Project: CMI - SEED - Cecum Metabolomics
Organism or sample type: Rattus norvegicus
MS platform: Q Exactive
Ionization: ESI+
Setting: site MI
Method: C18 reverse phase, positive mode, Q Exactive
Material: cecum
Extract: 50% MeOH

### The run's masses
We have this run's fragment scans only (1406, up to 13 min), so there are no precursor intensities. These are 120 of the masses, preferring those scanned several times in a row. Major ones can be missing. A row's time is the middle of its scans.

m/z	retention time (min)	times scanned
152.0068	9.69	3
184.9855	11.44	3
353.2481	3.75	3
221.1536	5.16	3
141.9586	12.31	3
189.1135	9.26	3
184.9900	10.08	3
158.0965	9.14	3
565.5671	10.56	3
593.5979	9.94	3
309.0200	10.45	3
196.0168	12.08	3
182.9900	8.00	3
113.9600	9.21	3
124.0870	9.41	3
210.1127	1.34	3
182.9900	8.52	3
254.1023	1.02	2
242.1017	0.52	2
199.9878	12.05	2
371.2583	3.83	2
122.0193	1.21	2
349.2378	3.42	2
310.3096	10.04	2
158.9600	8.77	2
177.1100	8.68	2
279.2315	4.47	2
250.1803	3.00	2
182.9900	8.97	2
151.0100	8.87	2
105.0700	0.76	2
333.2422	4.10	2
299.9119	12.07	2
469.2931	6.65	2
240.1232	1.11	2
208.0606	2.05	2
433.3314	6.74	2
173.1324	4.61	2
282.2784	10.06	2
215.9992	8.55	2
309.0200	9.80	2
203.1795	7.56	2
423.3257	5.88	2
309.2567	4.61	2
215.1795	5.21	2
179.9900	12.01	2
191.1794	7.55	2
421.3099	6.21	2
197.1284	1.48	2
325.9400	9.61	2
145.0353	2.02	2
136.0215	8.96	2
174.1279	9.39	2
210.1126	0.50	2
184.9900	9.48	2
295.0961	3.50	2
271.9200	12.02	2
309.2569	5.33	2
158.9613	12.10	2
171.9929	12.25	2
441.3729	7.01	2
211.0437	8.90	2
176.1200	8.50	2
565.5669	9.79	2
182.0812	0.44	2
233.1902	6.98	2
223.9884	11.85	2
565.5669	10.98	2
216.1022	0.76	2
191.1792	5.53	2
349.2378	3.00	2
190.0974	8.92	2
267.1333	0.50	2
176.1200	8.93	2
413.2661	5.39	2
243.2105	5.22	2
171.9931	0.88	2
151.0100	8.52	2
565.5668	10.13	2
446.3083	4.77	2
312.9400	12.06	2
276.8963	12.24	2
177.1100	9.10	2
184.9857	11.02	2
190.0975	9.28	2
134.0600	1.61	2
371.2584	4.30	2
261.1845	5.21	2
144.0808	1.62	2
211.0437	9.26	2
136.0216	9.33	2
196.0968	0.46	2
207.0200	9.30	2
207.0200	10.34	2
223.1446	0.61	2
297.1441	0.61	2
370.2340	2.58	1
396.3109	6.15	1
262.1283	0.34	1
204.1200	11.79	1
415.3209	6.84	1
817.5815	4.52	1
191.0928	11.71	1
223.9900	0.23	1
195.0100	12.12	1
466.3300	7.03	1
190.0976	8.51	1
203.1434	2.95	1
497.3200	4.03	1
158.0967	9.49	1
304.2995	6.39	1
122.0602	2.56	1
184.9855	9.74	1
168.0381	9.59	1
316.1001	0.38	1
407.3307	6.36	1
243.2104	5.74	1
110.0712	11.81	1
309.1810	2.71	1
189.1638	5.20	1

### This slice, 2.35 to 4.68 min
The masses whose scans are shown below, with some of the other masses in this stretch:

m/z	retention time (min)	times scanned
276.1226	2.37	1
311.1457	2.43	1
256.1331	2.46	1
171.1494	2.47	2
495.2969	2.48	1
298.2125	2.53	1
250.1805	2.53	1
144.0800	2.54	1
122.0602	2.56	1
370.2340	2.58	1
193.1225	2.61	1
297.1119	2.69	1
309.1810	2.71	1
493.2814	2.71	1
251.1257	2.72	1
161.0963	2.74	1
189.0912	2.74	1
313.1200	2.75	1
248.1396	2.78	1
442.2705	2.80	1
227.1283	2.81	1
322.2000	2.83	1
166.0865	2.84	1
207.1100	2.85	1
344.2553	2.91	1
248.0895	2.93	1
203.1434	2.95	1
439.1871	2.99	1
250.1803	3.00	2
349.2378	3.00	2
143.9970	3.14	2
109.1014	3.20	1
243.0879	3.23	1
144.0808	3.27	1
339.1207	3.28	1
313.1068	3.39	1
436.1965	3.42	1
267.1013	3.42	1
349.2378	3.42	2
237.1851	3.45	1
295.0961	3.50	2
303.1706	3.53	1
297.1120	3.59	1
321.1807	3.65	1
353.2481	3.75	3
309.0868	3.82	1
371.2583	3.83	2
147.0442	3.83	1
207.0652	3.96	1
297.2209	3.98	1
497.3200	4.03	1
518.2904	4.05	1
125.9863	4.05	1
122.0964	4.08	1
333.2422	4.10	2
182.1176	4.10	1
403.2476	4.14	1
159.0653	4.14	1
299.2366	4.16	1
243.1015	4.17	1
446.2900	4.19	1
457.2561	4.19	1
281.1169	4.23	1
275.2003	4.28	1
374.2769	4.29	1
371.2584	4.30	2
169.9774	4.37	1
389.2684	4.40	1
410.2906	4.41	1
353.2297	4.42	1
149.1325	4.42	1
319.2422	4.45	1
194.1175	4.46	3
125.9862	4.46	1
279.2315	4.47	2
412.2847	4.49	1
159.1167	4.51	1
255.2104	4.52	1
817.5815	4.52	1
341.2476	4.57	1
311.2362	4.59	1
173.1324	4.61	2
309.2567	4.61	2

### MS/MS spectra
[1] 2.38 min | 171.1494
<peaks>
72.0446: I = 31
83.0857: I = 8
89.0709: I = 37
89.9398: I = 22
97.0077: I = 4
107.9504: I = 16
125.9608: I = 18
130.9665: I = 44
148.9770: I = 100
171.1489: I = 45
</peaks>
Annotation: Tentative composition C9H19N2O+. Some main peaks are unassigned, so the spectrum may be mixed.

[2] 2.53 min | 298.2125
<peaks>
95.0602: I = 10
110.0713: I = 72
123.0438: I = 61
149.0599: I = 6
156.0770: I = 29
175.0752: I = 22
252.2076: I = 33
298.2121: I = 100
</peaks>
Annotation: Ion C15H28N3O3+, likely [M+H]+ of C15H27N3O3; structure open. Estimated probability 0.71.
Assigned peaks: 298.2121 = C15H28N3O3+ (precursor) | 252.2076 = C14H26N3O+ | 156.0770 = C6H10N3O2+ | 149.0599 = C9H9O2+ | 123.0438 = C7H7O2+ | 110.0713 = C5H8N3+ | 95.0602 = C5H7N2+

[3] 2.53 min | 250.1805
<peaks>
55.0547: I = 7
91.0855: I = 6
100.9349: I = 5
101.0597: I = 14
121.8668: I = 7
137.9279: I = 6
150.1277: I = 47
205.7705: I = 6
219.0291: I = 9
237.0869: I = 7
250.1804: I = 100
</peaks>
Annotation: The ion is C15H24NO2+. A better scan would help confirm this. Estimated probability 0.94.
Assigned peaks: 250.1804 = C15H24NO2+ (precursor) | 150.1277 = C10H16N+ | 101.0597 = C5H9O2+ | 55.0547 = C4H7+

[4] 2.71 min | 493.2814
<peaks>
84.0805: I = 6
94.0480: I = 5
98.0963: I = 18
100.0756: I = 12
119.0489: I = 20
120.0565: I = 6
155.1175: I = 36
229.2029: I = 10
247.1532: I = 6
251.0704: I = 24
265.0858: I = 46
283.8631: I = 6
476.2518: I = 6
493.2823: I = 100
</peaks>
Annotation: [M+H]+ of C28H36N4O4; a weak lead is O=C1C2c3cc(ccc3OC2c2ccc(O)cc2)C2CC(O)=NCCCN1CCCCNCCCN2 or something close to it. Estimated probability 0.51.
Assigned peaks: 493.2823 = C28H37N4O4+ (precursor) | 265.0858 = C17H13O3+ | 251.0704 = C16H11O3+ | 229.2029 = C11H25N4O+ | 155.1175 = C8H15N2O+ | 120.0565 = C6H6N3+ | 119.0489 = C8H7O+ | 100.0756 = C5H10NO+ | 98.0963 = C6H12N+ | 84.0805 = C5H10N+
Chance of each structure for C28H36N4O4 [M+H]+: 0.35 O=C1C2c3cc(ccc3OC2c2ccc(O)cc2)C2CC(O)=NCCCN1CCCCNCCCN2 | 0.12 O=C1CC2NCCCNCCCCN(CCCN1)C(=O)C=Cc1ccc(O)c(c1)Oc1ccc2cc1 | 0.11 O=C1CC2NCCCNCCCCN(CCCN1)C(=O)C1c3c(cccc32)OC1c1ccc(O)cc1 | 0.06 O=C1CC2NCCCCNCCCN(CCCN1)C(=O)C1c3cc2ccc3OC1c1ccc(O)cc1 | 0.36 other

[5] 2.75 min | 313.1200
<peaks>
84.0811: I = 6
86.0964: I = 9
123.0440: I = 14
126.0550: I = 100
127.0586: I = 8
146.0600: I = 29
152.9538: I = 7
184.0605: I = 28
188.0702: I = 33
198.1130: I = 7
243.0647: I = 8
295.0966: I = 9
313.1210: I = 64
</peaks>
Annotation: Ion C17H17N2O4+, likely [M+H]+ of C17H16N2O4; structure open. Estimated probability 0.71.
Assigned peaks: 313.1210 = C17H17N2O4+ (precursor) | 243.0647 = C14H11O4+ | 188.0702 = C11H10NO2+ | 184.0605 = C8H10NO4+ | 146.0600 = C9H8NO+ | 126.0550 = C6H8NO2+ | 123.0440 = C7H7O2+ | 84.0811 = C5H10N+
Chance of each structure for C17H16N2O4 [M+H]+: 0.18 Calipyridone C, Cc1cc(O)cc(=O)n1C(Cc1c[nH]c2ccccc12)C(=O)O | 0.06 2-(2,6-dihydroxyanilino)-3-(1H-indol-3-yl)propanoic acid, O=C(O)C(Cc1c[nH]c2ccccc12)Nc1c(O)cccc1O | 0.05 Cc1ccc(C(=O)NC(Cc2c[nH]c3ccccc23)C(=O)O)o1 | 0.71 other

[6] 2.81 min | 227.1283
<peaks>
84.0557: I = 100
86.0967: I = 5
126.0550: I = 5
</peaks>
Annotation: Small ions: 84.0557 C3H6N3+. Candidate ion formulas, none certain: C13H15N4+ 0.12. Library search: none.

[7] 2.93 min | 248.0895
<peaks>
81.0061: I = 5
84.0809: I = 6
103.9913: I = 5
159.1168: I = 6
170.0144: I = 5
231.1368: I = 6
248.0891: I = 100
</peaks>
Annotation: Tentative composition C11H15NNaO4+. Another ion of the same compound would help confirm this.

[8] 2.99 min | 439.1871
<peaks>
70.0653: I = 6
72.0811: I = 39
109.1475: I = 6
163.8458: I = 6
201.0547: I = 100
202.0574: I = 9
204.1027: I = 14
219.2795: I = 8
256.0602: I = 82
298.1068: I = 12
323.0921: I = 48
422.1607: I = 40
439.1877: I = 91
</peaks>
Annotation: Ion C24H27N2O6+, likely [M+H]+ of C24H26N2O6; structure open. Estimated probability 0.85.
Assigned peaks: 439.1877 = C24H27N2O6+ (precursor) | 422.1607 = C24H24NO6+ | 323.0921 = C19H15O5+ | 298.1068 = C17H16NO4+ | 256.0602 = C14H10NO4+ | 204.1027 = C12H14NO2+ | 201.0547 = C12H9O3+ | 72.0811 = C4H10N+ | 70.0653 = C4H8N+

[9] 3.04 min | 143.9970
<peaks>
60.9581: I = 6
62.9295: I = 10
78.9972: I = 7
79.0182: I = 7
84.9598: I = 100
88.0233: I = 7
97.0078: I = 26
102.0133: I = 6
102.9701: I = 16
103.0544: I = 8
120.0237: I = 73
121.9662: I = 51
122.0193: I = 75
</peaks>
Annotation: Small ions: 79.0182 C5H3O+. Formula: undetermined. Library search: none.

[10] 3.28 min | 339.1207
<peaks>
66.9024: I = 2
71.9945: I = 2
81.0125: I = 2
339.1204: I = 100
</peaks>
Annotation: The ion is C18H20NaO5+. Another ion of the same compound would help confirm this.

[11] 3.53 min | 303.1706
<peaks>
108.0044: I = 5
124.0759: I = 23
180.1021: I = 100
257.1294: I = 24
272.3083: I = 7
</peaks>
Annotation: Tentative composition C17H23N2O3+. A better scan would help confirm this. Estimated probability 0.90.
Assigned peaks: 257.1294 = C15H17N2O2+ | 180.1021 = C10H14NO2+ | 124.0759 = C7H10NO+

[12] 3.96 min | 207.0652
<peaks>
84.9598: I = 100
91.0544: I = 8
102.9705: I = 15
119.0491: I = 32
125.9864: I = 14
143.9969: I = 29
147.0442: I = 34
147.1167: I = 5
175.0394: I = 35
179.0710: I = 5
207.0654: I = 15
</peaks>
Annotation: Tentatively Sinapic acid, COc1cc(C=CC(=O)O)cc(OC)c1O (C11H12O5, [M+H-H2O]+). Some main peaks are unassigned, so the spectrum may be mixed.

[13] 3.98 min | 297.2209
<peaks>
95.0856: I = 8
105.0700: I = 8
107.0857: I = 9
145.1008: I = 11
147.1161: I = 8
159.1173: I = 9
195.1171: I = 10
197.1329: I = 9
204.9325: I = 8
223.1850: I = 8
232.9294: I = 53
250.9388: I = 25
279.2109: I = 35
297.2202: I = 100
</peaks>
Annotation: The ion is C21H29O+. A better scan would help confirm this. Estimated probability 0.98.
Assigned peaks: 297.2202 = C21H29O+ (precursor) | 279.2109 = C21H27+ | 197.1329 = C15H17+ | 195.1171 = C15H15+ | 159.1173 = C12H15+ | 147.1161 = C11H15+ | 145.1008 = C11H13+ | 107.0857 = C8H11+ | 105.0700 = C8H9+ | 95.0856 = C7H11+

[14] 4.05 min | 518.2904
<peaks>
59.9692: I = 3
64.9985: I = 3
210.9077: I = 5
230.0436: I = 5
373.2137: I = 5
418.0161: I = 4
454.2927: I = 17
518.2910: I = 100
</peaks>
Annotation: Tentative composition C27H45NNaO5S+. A better scan would help confirm this. Estimated probability 0.79.
Assigned peaks: 518.2910 = C27H45NNaO5S+ (precursor) | 454.2927 = C26H41NNaO4+

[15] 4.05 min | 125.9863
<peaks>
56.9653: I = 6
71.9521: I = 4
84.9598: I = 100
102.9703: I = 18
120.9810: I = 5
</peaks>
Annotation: Probably not a sample metabolite as such: calcium adduct ion, CaC3H4NO2+. Estimated probability 0.65.

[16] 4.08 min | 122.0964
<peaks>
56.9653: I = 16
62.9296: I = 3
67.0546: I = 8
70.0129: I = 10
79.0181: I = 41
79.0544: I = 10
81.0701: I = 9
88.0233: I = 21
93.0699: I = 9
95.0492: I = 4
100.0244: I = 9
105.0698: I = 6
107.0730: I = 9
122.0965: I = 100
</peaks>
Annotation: Ion C8H12N+, likely [M+H]+ of C8H11N; structure open.

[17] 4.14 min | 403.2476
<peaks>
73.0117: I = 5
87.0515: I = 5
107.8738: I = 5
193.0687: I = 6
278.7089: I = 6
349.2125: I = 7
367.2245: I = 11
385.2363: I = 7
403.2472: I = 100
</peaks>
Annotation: Ion C24H35O5+, likely [M+H]+ of C24H34O5; structure open.

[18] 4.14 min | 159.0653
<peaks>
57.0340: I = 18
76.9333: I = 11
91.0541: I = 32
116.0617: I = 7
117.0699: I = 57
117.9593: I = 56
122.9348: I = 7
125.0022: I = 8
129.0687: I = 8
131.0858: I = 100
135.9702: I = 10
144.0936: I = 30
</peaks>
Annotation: Tentative composition C7H11O4+. A better scan would help confirm this.

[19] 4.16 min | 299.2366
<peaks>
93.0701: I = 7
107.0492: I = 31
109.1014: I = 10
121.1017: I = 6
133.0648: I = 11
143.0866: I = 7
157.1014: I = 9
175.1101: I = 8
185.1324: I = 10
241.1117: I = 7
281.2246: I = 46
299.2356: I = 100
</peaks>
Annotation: The ion is C21H31O+. Estimated probability 0.96. Likely class: Steroids and steroid derivatives. A better scan would help confirm this.
Assigned peaks: 299.2356 = C21H31O+ (precursor) | 185.1324 = C14H17+ | 157.1014 = C12H13+ | 133.0648 = C9H9O+ | 121.1017 = C9H13+ | 109.1014 = C8H13+ | 107.0492 = C7H7O+ | 93.0701 = C7H9+
Chance of each structure: 0.40 pregnenolone, CC(=O)C1CCC2C3CC=C4CC(O)CCC4(C)C3CCC12C as [M+H-H2O]+ | 0.09 CCC1CCC2C3=CC=C4CC(O)CC(O)C4(C)C3CCC12C as [M+H-H2O]+ | 0.07 CC=C1CCC2C3C(O)C(O)C4CC(O)CCC4(C)C3CCC12C as [M+H-2H2O]+ | 0.04 CC(C)C1CCC2C3=CC=C4CC(O)CC(O)C4C3CCC21C as [M+H-H2O]+ | 0.04 Aglawone, CC=C1C(=O)CC2C3CCC4CC(O)CCC4(C)C3CCC12C as [M+H-H2O]+ | 0.36 other

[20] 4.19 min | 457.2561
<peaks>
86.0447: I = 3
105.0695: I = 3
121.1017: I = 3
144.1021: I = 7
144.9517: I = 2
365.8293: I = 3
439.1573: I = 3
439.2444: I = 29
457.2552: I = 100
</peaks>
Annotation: The ion is C25H38NaO6+. A better scan would help confirm this. Estimated probability 0.93.
Assigned peaks: 457.2552 = C25H38NaO6+ (precursor) | 439.2444 = C25H36NaO5+ | 121.1017 = C9H13+ | 105.0695 = C8H9+

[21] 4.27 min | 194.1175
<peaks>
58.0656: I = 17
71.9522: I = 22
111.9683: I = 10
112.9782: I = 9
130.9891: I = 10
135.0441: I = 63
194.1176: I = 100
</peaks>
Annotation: Ion C11H16NO2+, likely [M]+ of C11H16NO2; structure open. Estimated probability 0.81.
Assigned peaks: 194.1176 = C11H16NO2+ (precursor) | 135.0441 = C8H7O2+ | 58.0656 = C3H8N+
Chance of each structure for C11H16NO2 [M]+: 0.48 (4-carboxyphenyl)methyl-trimethylazanium, C[N+](C)(C)Cc1ccc(C(=O)O)cc1 | 0.03 (3-carboxyphenyl)methyl-trimethylazanium, C[N+](C)(C)Cc1cccc(C(=O)O)c1 | 0.49 other

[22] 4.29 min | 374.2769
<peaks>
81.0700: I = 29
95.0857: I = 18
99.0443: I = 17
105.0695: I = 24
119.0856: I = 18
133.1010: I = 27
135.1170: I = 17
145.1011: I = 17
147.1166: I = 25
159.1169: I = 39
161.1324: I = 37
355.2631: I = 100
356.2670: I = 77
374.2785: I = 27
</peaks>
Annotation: The ion is C24H37O3+. Estimated probability 0.97. Likely class: Steroids and steroid derivatives. The selected precursor is its M+1 isotope peak.

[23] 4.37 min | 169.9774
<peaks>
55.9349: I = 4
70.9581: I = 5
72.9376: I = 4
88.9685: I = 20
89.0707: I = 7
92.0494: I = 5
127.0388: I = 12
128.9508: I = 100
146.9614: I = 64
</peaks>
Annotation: Reads as inorganic or metal-containing ion. Estimated probability 0.80.

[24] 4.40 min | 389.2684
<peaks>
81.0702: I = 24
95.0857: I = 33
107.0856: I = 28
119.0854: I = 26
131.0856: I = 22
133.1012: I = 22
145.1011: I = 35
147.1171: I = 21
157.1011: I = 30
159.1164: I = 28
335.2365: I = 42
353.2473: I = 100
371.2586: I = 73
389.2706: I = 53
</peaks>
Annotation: Ion C24H37O4+, likely [M+H-2H2O]+ of C24H40O6; structure open. Estimated probability 0.81. Likely class: Steroids and steroid derivatives.
Assigned peaks: 389.2706 = C24H37O4+ (precursor) | 371.2586 = C24H35O3+ | 353.2473 = C24H33O2+ | 335.2365 = C24H31O+ | 159.1164 = C12H15+ | 157.1011 = C12H13+ | 147.1171 = C11H15+ | 145.1011 = C11H13+ | 133.1012 = C10H13+ | 131.0856 = C10H11+ | 119.0854 = C9H11+ | 107.0856 = C8H11+ | 95.0857 = C7H11+ | 81.0702 = C6H9+
Chance of each structure: 0.11 3beta,7alpha,12alpha-Trihydroxychol-5-en-24-oic Acid, CC(CCC(=O)O)C1CCC2C3C(O)C=C4CC(O)CCC4(C)C3CC(O)C12C as [M+H-H2O]+ | 0.05 CC(CCC(=O)O)C1CCC2C3C(O)C(O)C4CC(O)CCC4(C)C3CC(O)C12C as [M+H-2H2O]+ | 0.04 CC(CCC(=O)O)C1CCC2C3C(=O)C(O)C4CC(O)CCC4(C)C3CCC12C as [M+H-H2O]+ | 0.80 other

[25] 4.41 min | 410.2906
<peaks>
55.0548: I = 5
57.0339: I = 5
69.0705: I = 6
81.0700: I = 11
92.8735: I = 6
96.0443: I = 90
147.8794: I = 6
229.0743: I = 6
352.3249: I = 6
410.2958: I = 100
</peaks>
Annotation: Candidate ion formulas, none certain: C23H40NO5+ 0.58. The first would be C23H39NO5 as [M+H]+. If C23H40NO5+: fragment formulas: 96.0443 C5H6NO+, 81.0700 C6H9+, 69.0705 C5H9+, 57.0339 C3H5O+, 55.0548 C4H7+. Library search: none.

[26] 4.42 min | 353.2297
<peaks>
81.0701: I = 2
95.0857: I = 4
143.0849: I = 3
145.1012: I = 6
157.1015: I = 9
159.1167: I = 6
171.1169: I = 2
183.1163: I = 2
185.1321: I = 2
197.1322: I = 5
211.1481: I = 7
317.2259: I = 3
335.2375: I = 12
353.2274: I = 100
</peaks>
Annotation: Small ions: 171.1169 C13H15+, 159.1167 C12H15+, 157.1015 C12H13+, 145.1012 C11H13+, 143.0849 C11H11+, 95.0857 C7H11+, 81.0701 C6H9+. Formula: undetermined. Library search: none.

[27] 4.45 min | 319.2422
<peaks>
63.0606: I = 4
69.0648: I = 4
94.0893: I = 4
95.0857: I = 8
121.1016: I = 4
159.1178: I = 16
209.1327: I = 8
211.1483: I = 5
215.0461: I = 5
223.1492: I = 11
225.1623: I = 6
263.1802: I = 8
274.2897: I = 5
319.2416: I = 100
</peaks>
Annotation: Tentative composition C24H31+. A better scan would help confirm this. Estimated probability 0.69.
Assigned peaks: 319.2416 = C24H31+ (precursor) | 263.1802 = C20H23+ | 211.1483 = C16H19+ | 209.1327 = C16H17+ | 159.1178 = C12H15+ | 121.1016 = C9H13+ | 95.0857 = C7H11+

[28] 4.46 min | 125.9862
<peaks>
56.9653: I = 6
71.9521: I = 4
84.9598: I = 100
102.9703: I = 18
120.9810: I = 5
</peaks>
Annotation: Probably not a sample metabolite as such: calcium adduct ion, CaC3H4NO2+. Estimated probability 0.65.

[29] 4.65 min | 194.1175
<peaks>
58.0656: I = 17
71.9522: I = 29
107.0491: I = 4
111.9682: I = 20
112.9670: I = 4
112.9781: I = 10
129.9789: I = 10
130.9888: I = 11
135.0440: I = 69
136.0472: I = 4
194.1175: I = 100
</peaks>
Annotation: Ion C11H16NO2+, likely [M]+ of C11H16NO2; structure open. Estimated probability 0.81.
Assigned peaks: 194.1175 = C11H16NO2+ (precursor) | 135.0440 = C8H7O2+ | 107.0491 = C7H7O+ | 58.0656 = C3H8N+
Chance of each structure for C11H16NO2 [M]+: 0.48 (4-carboxyphenyl)methyl-trimethylazanium, C[N+](C)(C)Cc1ccc(C(=O)O)cc1 | 0.03 (3-carboxyphenyl)methyl-trimethylazanium, C[N+](C)(C)Cc1cccc(C(=O)O)c1 | 0.49 other

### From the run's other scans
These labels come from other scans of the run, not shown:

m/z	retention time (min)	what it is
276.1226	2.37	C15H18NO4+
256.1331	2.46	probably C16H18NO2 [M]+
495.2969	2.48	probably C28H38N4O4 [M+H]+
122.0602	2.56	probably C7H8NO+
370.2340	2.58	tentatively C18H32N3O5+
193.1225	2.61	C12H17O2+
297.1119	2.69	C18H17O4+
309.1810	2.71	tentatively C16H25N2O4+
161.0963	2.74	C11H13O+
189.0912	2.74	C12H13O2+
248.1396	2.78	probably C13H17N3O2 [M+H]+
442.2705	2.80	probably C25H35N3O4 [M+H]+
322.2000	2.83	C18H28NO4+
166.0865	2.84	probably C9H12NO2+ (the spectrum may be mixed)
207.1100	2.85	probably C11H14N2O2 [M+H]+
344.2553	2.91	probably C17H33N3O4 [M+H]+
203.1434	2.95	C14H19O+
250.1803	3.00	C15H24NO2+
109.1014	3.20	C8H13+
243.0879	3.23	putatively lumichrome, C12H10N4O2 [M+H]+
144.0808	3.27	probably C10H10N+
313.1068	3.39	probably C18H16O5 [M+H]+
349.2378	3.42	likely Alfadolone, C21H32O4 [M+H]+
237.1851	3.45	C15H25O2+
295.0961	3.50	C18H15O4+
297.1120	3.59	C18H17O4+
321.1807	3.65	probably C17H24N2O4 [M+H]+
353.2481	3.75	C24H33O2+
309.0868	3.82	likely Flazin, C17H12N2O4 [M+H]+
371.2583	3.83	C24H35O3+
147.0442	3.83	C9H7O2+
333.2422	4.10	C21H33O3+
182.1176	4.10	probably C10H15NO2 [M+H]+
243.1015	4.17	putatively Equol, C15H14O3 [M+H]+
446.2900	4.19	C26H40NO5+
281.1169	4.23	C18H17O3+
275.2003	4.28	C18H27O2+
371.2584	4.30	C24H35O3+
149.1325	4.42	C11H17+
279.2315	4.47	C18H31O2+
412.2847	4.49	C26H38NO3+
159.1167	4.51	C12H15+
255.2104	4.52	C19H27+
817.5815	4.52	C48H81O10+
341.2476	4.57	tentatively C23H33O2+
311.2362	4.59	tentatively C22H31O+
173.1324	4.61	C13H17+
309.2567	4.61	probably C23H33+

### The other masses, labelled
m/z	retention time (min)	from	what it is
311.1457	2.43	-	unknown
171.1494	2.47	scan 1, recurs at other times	tentatively C9H19N2O+ (the spectrum may be mixed) (perhaps background, or a peak's tail)
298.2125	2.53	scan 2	probably C15H27N3O3 [M+H]+
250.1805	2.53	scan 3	probably C15H24NO2+
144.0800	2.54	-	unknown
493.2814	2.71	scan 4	tentatively O=C1C2c3cc(ccc3OC2c2ccc(O)cc2)C2CC(O)=NCCCN1CCCCNCCCN2 or an isomer, C28H36N4O4 [M+H]+
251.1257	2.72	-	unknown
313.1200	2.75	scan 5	probably C17H16N2O4 [M+H]+
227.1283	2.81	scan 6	unknown
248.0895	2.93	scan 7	tentatively C11H15NNaO4+
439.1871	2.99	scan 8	probably C24H26N2O6 [M+H]+
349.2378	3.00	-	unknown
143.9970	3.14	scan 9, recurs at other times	unknown (perhaps background, or a peak's tail)
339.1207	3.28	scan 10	probably C18H20NaO5+
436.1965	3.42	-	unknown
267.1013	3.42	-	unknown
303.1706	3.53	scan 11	tentatively C17H23N2O3+
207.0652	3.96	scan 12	tentatively Sinapic acid, C11H12O5 [M+H-H2O]+ (the spectrum may be mixed)
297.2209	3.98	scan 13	probably C21H29O+
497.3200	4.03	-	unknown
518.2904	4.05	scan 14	tentatively C27H45NNaO5S+
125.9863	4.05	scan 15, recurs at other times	probably a calcium adduct ion (perhaps background, or a peak's tail)
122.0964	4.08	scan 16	probably C8H11N [M+H]+
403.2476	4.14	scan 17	probably C24H34O5 [M+H]+
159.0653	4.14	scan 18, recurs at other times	tentatively C7H11O4+ (perhaps background, or a peak's tail)
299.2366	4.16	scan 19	probably C21H31O+
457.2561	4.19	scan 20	probably C25H38NaO6+
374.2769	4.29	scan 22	perhaps an isotope peak of C24H37O3+
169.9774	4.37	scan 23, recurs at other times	probably an inorganic or metal-containing ion (perhaps background, or a peak's tail)
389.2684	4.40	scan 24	probably C24H40O6 [M+H-2H2O]+
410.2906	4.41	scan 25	unknown
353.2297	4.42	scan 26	unknown
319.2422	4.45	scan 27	tentatively C24H31+
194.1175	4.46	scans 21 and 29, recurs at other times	probably C11H16NO2 [M]+ (perhaps background, or a peak's tail)
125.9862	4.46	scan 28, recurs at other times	probably a calcium adduct ion (perhaps background, or a peak's tail)